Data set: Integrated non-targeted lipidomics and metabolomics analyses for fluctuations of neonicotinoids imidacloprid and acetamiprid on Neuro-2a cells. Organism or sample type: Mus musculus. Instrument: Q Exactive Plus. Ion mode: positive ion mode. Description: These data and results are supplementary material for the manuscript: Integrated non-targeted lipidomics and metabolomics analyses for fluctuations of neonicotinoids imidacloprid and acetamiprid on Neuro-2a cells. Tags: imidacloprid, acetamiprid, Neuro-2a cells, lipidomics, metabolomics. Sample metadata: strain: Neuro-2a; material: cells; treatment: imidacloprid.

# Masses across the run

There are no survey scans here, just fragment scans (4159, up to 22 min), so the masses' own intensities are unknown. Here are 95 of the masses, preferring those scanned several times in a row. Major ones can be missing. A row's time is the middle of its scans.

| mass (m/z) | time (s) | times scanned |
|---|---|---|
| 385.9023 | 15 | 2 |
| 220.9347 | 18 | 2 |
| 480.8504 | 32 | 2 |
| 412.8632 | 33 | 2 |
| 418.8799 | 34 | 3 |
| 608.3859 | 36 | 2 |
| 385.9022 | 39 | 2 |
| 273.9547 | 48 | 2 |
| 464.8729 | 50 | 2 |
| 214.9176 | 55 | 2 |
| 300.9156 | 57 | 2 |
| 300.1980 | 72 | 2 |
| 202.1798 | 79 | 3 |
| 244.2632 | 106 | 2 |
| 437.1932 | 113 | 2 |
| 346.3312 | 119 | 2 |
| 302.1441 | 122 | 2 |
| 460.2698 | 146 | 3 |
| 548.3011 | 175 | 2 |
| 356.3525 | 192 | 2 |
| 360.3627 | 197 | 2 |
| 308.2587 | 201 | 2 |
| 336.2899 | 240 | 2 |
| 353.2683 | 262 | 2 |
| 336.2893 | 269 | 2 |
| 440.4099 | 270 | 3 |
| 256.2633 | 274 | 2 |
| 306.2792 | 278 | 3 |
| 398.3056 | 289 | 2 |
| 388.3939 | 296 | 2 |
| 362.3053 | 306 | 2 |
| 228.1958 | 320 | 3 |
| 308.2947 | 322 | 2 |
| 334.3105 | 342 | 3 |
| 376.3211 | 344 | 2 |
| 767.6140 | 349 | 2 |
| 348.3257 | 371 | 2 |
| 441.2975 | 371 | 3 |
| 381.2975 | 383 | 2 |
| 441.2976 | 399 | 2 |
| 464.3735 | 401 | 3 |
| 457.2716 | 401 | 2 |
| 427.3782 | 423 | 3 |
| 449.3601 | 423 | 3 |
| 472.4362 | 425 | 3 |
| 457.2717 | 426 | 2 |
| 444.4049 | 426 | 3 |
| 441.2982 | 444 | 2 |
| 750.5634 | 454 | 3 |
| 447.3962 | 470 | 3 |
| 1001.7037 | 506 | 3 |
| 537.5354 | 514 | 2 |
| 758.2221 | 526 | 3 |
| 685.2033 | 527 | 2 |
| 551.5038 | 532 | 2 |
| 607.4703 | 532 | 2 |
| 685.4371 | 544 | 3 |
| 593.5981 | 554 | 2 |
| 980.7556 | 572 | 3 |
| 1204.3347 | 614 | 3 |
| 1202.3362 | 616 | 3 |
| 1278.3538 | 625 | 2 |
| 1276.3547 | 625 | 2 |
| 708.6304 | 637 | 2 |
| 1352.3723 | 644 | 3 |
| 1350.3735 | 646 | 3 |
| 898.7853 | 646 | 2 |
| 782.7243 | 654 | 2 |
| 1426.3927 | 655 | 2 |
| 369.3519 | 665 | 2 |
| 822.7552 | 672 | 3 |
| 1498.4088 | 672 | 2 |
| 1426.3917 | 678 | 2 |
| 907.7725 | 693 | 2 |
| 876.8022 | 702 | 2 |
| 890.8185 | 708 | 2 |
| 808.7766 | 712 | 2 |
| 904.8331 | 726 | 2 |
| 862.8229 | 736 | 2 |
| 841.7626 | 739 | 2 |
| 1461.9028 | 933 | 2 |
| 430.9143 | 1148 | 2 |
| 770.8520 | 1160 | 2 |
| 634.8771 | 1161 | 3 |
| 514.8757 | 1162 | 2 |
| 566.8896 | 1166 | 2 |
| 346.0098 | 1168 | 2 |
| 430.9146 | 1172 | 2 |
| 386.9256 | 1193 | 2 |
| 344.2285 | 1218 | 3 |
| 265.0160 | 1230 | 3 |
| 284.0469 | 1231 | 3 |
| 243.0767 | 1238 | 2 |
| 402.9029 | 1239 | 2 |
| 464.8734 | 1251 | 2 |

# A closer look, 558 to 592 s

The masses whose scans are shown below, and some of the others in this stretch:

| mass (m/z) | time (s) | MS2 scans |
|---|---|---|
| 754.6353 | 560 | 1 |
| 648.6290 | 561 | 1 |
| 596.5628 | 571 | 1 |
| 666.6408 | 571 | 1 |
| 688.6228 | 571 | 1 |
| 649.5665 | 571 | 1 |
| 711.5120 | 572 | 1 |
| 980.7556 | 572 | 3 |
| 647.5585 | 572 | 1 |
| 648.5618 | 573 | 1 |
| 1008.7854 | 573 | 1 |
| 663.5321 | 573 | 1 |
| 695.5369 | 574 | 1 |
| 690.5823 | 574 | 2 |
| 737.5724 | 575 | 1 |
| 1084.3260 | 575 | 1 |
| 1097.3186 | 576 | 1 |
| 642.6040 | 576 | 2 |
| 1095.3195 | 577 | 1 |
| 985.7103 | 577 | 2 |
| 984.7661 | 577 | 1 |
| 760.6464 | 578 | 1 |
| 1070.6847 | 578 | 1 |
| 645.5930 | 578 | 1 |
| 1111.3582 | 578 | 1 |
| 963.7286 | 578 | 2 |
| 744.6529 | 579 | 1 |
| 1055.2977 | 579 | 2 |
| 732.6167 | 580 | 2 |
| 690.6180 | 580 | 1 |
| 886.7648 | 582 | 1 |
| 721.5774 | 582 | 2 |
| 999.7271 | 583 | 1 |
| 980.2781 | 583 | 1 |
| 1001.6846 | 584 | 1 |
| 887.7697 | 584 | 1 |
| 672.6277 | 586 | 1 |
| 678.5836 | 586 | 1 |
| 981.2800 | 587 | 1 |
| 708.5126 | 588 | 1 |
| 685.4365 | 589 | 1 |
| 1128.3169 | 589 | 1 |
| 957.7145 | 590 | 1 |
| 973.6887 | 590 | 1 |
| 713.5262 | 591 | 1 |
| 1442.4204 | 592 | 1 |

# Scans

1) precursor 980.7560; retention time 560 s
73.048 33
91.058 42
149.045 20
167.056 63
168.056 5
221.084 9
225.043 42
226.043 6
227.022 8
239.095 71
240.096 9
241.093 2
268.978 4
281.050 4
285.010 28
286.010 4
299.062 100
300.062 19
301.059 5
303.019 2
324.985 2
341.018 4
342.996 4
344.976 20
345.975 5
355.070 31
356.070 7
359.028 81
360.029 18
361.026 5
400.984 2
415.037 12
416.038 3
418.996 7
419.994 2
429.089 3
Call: Reads as siloxane background ion. Confidence 0.95.

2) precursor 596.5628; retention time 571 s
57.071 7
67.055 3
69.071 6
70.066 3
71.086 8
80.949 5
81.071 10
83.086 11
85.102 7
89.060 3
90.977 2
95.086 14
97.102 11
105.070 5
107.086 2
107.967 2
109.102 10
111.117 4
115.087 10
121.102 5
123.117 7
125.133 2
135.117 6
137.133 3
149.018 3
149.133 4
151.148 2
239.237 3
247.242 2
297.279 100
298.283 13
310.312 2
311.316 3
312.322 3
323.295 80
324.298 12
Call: Ion C37H74NO4+, likely [M+NH4]+ of C37H70O4; structure open. Confidence 0.90.
Peak formulas, by exact mass: 57.071 C4H9+; 69.071 C5H9+; 71.086 C5H11+; 81.071 C6H9+; 83.086 C6H11+; 85.102 C6H13+; 95.086 C7H11+; 97.102 C7H13+; 105.070 C8H9+; 109.102 C8H13+; 111.117 C8H15+; 121.102 C9H13+; 135.117 C10H15+; 297.279 C19H37O2+; 323.295 C21H39O2+
Chance of each structure for C37H70O4 [M+NH4]+: [(2S)-2-hexadecanoyloxypropyl] (E)-octadec-9-enoate, CCCCCCCCC=CCCCCCCCC(=O)OCC(C)OC(=O)CCCCCCCCCCCCCCC, p=8%; 1-hexadecanoyloxypropan-2-yl (Z)-octadec-9-enoate, CCCCCCCCC=CCCCCCCCC(=O)OC(C)COC(=O)CCCCCCCCCCCCCCC, p=8%; other, p=84%

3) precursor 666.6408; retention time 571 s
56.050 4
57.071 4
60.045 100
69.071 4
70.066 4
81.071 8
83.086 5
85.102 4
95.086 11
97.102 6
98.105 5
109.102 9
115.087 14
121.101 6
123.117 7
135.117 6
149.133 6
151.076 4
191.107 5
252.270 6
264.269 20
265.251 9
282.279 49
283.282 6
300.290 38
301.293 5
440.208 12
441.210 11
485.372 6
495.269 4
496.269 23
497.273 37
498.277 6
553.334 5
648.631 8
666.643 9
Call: Ion C42H84NO4+, likely [M+H]+ of C42H83NO4; structure open. Confidence 0.94.
Peak formulas, by exact mass: 56.050 C3H6N+; 57.071 C4H9+; 60.045 C2H6NO+; 69.071 C5H9+; 70.066 C4H8N+; 81.071 C6H9+; 83.086 C6H11+; 95.086 C7H11+; 97.102 C7H13+; 109.102 C8H13+; 121.101 C9H13+; 135.117 C10H15+; 149.133 C11H17+; 151.076 C9H11O2+; 191.107 C12H15O2+; 252.270 C17H34N+; 264.269 C18H34N+; 282.279 C18H36NO+; 300.290 C18H38NO2+; 648.631 C42H82NO3+ (loss of H2O); 666.643 precursor

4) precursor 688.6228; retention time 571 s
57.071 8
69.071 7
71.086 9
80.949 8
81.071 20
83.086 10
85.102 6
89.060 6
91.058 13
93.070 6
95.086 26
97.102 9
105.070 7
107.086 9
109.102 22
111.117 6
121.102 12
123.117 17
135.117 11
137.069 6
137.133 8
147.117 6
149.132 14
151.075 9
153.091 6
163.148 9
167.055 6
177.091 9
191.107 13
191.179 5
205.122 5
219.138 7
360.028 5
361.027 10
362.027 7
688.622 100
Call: Elutes with scan 3, and the two masses fit one molecule, C42H83NO4, as [M+H]+ there and [M+Na]+ here. Probably Cer 42:1;O3, C42H83NO4, as [M+Na]+. This ion alone may not settle the call. Confidence 0.86.
Peak formulas, by exact mass: 57.071 C4H9+; 69.071 C5H9+; 71.086 C5H11+; 81.071 C6H9+; 83.086 C6H11+; 85.102 C6H13+; 93.070 C7H9+; 95.086 C7H11+; 97.102 C7H13+; 105.070 C8H9+; 107.086 C8H11+; 109.102 C8H13+; 111.117 C8H15+; 121.102 C9H13+; 135.117 C10H15+; 137.133 C10H17+; 147.117 C11H15+; 149.132 C11H17+; 151.075 C9H11O2+; 153.091 C9H13O2+; 163.148 C12H19+; 177.091 C11H13O2+; 191.107 C12H15O2+; 191.179 C14H23+; 205.122 C13H17O2+; 219.138 C14H19O2+; 688.622 precursor

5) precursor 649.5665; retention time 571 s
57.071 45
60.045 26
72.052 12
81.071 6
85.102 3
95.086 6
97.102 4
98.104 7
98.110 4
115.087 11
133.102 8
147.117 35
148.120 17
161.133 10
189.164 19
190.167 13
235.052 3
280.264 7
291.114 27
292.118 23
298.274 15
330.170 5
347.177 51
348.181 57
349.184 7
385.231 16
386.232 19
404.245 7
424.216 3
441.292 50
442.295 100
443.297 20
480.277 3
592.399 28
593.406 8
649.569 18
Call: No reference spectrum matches. Formula: undetermined. Fragments with one fitting formula: 161.133 C12H17+, 147.117 C11H15+, 133.102 C10H13+, 115.087 C5H11N2O+, 95.086 C7H11+, 81.071 C6H9+, 60.045 C2H6NO+, 57.071 C4H9+.

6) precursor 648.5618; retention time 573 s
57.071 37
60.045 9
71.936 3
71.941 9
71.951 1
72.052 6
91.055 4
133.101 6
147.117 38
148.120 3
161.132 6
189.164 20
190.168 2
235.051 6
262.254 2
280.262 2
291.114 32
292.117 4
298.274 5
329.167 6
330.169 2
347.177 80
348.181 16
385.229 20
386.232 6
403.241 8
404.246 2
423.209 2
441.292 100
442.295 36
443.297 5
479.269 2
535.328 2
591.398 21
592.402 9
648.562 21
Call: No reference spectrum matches. Formula: undetermined. Fragments with one fitting formula: 147.117 C11H15+, 133.101 C10H13+, 60.045 C2H6NO+, 57.071 C4H9+.

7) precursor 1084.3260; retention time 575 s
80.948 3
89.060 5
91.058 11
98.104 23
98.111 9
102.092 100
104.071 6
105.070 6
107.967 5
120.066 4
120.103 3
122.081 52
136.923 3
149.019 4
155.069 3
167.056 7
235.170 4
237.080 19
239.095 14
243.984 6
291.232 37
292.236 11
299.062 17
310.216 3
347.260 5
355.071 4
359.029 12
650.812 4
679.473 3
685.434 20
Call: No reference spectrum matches. Formula: undetermined. Fragments with one fitting formula: 122.081 C4H12NO3+, 105.070 C8H9+, 104.071 C4H10NO2+, 102.092 C5H12NO+.

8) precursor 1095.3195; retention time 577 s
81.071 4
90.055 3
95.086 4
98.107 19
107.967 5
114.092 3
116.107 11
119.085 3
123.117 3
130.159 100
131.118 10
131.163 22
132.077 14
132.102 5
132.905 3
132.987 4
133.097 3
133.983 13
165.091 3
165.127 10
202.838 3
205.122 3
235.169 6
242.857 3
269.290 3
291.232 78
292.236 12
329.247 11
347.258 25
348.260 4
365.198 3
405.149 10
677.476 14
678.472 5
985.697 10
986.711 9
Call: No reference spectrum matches. Formula: undetermined. Fragments with one fitting formula: 132.102 C6H14NO2+, 131.118 C6H15N2O+, 130.159 C8H20N+.

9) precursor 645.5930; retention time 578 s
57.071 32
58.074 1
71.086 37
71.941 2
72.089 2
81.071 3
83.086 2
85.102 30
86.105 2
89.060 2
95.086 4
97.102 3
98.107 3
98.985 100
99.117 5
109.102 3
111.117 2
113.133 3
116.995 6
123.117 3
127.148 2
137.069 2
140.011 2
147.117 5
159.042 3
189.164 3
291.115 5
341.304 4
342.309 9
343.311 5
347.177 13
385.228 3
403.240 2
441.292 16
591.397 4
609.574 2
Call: Ion C39H82O4P+, likely [M+H]+ of C39H81O4P; structure open. Confidence 0.75.
Peak formulas, by exact mass: 57.071 C4H9+; 71.086 C5H11+; 85.102 C6H13+; 95.086 C7H11+; 98.985 H4O4P+; 99.117 C7H15+; 147.117 C11H15+
Chance of each structure for C39H81O4P [M+H]+: tris(11-methyldodecyl) phosphate, CC(C)CCCCCCCCCCOP(=O)(OCCCCCCCCCCC(C)C)OCCCCCCCCCCC(C)C, p=6%; tritridecyl phosphate, CCCCCCCCCCCCCOP(=O)(OCCCCCCCCCCCCC)OCCCCCCCCCCCCC, p=5%; other, p=89%

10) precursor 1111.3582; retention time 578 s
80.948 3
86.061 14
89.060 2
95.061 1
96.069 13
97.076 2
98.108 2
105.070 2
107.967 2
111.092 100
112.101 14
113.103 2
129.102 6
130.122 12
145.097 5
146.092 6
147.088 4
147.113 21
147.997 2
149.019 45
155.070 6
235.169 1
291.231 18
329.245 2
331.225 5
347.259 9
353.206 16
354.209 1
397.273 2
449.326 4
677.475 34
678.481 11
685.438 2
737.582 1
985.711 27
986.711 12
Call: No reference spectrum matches. Formula: undetermined. Fragments with one fitting formula: 147.113 C6H15N2O2+, 146.092 C5H12N3O2+, 111.092 C6H11N2+, 86.061 C4H8NO+.

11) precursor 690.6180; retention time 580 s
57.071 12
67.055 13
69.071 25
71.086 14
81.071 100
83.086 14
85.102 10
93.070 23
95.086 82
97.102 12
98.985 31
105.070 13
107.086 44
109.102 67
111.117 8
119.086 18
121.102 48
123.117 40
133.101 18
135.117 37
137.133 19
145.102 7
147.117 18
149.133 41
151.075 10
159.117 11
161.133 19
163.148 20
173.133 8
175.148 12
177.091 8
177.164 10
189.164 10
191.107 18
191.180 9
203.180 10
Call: Level 4: C47H80NO2+.
Peak formulas, by exact mass: 57.071 C4H9+; 67.055 C5H7+; 69.071 C5H9+; 71.086 C5H11+; 81.071 C6H9+; 83.086 C6H11+; 85.102 C6H13+; 93.070 C7H9+; 95.086 C7H11+; 97.102 C7H13+; 105.070 C8H9+; 107.086 C8H11+; 109.102 C8H13+; 111.117 C8H15+; 119.086 C9H11+; 121.102 C9H13+; 133.101 C10H13+; 135.117 C10H15+; 137.133 C10H17+; 145.102 C11H13+; 147.117 C11H15+; 149.133 C11H17+; 151.075 C9H11O2+; 159.117 C12H15+; 161.133 C12H17+; 163.148 C12H19+; 173.133 C13H17+; 175.148 C13H19+; 177.091 C11H13O2+; 177.164 C13H21+; 189.164 C14H21+; 191.107 C12H15O2+; 191.180 C14H23+; 203.180 C15H23+

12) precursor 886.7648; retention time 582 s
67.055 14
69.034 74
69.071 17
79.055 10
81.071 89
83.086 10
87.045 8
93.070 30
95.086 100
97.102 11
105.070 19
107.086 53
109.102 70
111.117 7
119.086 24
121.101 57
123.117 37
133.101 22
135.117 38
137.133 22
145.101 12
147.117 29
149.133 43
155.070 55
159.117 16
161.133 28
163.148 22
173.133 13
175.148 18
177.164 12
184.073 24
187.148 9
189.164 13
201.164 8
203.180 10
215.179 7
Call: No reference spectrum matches. Formula: undetermined. Fragments with one fitting formula: 173.133 C13H17+, 163.148 C12H19+, 161.133 C12H17+, 159.117 C12H15+, 149.133 C11H17+, 147.117 C11H15+, 145.101 C11H13+, 137.133 C10H17+, 135.117 C10H15+, 133.101 C10H13+, 121.101 C9H13+, 119.086 C9H11+, 111.117 C8H15+, 109.102 C8H13+, 107.086 C8H11+, 105.070 C8H9+, 97.102 C7H13+, 95.086 C7H11+, 93.070 C7H9+, 87.045 C4H7O2+, 83.086 C6H11+, 81.071 C6H9+, 79.055 C6H7+, 69.071 C5H9+, 69.034 C4H5O+, 67.055 C5H7+.

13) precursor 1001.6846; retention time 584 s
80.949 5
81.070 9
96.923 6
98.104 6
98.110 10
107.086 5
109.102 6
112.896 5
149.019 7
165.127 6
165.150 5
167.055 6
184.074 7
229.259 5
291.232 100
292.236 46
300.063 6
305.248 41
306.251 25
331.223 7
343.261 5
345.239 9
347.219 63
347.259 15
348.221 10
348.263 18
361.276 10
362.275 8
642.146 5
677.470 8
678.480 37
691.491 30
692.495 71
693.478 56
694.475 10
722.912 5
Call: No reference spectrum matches. Formula: undetermined. Fragments with one fitting formula: 109.102 C8H13+, 107.086 C8H11+, 81.070 C6H9+.

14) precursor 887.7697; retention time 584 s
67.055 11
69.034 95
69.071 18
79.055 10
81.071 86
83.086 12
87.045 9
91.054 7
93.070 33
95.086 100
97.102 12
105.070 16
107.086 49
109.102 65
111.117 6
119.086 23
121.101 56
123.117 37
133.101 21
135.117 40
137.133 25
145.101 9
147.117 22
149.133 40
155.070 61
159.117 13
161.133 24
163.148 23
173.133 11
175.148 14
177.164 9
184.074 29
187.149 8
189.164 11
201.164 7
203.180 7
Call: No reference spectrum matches. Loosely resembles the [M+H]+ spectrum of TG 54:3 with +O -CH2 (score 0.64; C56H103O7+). Formula: undetermined. Fragments with one fitting formula: 173.133 C13H17+, 163.148 C12H19+, 161.133 C12H17+, 159.117 C12H15+, 149.133 C11H17+, 147.117 C11H15+, 145.101 C11H13+, 137.133 C10H17+, 135.117 C10H15+, 133.101 C10H13+, 121.101 C9H13+, 119.086 C9H11+, 111.117 C8H15+, 109.102 C8H13+, 107.086 C8H11+, 105.070 C8H9+, 97.102 C7H13+, 95.086 C7H11+, 93.070 C7H9+, 91.054 C7H7+, 87.045 C4H7O2+, 83.086 C6H11+, 81.071 C6H9+, 79.055 C6H7+, 69.071 C5H9+, 69.034 C4H5O+, 67.055 C5H7+.

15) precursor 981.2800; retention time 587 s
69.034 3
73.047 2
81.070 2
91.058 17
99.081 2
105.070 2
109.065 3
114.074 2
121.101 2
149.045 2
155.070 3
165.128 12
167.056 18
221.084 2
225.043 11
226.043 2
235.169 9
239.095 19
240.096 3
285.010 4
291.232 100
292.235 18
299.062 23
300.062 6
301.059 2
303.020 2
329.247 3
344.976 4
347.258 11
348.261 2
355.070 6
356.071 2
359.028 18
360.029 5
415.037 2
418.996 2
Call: Reads as siloxane background ion. This scan alone may not settle the call. Confidence 0.93.

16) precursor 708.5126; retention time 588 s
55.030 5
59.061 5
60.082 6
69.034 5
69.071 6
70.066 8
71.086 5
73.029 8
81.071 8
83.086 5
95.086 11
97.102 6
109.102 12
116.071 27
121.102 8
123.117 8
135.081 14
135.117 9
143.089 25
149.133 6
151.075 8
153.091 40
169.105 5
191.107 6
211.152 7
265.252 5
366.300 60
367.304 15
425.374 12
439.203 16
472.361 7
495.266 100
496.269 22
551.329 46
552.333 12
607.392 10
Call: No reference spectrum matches. Formula: undetermined. Fragments with one fitting formula: 149.133 C11H17+, 135.117 C10H15+, 135.081 C9H11O+, 121.102 C9H13+, 116.071 C5H10NO2+, 109.102 C8H13+, 97.102 C7H13+, 95.086 C7H11+, 81.071 C6H9+, 73.029 C3H5O2+, 70.066 C4H8N+, 69.071 C5H9+, 60.082 C3H10N+, 59.061 C2H7N2+.

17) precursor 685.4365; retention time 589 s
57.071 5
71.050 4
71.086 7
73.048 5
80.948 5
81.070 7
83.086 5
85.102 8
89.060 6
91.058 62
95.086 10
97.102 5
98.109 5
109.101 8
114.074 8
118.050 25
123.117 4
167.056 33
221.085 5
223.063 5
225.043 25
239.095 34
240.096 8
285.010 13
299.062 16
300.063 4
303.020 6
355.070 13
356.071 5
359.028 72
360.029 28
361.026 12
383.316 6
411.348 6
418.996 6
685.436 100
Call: Reads as siloxane background ion. Confidence 0.95.

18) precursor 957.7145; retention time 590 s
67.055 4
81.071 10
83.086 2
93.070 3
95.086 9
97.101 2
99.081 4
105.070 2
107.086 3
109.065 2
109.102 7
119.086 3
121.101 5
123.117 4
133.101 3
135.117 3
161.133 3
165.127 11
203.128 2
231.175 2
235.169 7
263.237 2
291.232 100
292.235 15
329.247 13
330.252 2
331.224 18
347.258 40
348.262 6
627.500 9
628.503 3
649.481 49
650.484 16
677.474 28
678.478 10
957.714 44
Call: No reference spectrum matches. Formula: undetermined. Fragments with one fitting formula: 109.102 C8H13+, 95.086 C7H11+, 81.071 C6H9+.

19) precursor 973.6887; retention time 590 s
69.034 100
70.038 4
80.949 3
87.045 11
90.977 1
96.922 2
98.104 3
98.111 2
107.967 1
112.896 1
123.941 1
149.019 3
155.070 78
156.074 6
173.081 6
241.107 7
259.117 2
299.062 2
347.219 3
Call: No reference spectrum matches. Formula: undetermined. Fragments with one fitting formula: 87.045 C4H7O2+, 69.034 C4H5O+.

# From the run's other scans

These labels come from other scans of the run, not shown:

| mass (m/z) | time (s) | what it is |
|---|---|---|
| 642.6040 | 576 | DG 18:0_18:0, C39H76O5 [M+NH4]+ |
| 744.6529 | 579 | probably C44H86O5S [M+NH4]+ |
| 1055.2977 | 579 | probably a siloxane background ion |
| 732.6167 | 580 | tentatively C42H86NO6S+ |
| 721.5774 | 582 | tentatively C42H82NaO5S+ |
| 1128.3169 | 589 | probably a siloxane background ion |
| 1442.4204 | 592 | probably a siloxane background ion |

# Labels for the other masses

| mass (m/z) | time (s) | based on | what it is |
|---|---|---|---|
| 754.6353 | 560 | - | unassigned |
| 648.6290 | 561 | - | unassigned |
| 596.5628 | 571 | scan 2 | probably C37H70O4 [M+NH4]+ |
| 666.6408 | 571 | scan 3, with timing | probably [M+H]+ of the molecule that gives 688.6228 (likely Cer 42:1;O3) |
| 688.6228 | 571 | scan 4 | likely Cer 42:1;O3, C42H83NO4 [M+Na]+ |
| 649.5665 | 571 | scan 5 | unassigned |
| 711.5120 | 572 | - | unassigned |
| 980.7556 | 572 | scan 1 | probably a siloxane background ion |
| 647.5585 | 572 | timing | probably [M+Na]+ of the molecule that gives 642.6040 (DG 18:0_18:0) |
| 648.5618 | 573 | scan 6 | unassigned |
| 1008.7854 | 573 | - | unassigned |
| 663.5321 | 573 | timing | probably [M+K]+ of the molecule that gives 642.6040 (DG 18:0_18:0) |
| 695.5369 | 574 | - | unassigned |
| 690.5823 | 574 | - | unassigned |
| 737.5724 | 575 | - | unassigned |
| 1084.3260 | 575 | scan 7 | unassigned |
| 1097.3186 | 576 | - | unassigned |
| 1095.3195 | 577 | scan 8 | unassigned |
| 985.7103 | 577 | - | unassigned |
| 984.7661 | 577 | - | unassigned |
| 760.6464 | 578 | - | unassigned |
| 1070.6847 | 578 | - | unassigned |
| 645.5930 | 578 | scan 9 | probably C39H81O4P [M+H]+ |
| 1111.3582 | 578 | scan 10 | unassigned |
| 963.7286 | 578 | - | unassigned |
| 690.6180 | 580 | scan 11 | C47H80NO2+ |
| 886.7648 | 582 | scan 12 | unassigned |
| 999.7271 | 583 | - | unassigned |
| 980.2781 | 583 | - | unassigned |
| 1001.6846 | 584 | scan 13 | unassigned |
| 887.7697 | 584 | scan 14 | unassigned |
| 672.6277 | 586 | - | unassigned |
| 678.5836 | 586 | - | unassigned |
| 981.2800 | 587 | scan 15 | probably a siloxane background ion |
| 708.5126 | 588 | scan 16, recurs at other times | unassigned (perhaps background, or a peak's tail) |
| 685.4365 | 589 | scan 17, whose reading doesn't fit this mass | unassigned |
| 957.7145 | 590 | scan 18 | unassigned |
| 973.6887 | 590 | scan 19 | unassigned |
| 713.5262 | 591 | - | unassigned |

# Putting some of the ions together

- At 571 s, 2 masses probably come from one molecule, likely Cer 42:1;O3 (C42H83NO4): 688.6228 [M+Na]+ and 666.6408 [M+H]+.
- At 576 s, 3 masses probably come from one molecule, DG 18:0_18:0 (C39H76O5): 642.6040 [M+NH4]+, 647.5585 [M+Na]+ and 663.5321 [M+K]+.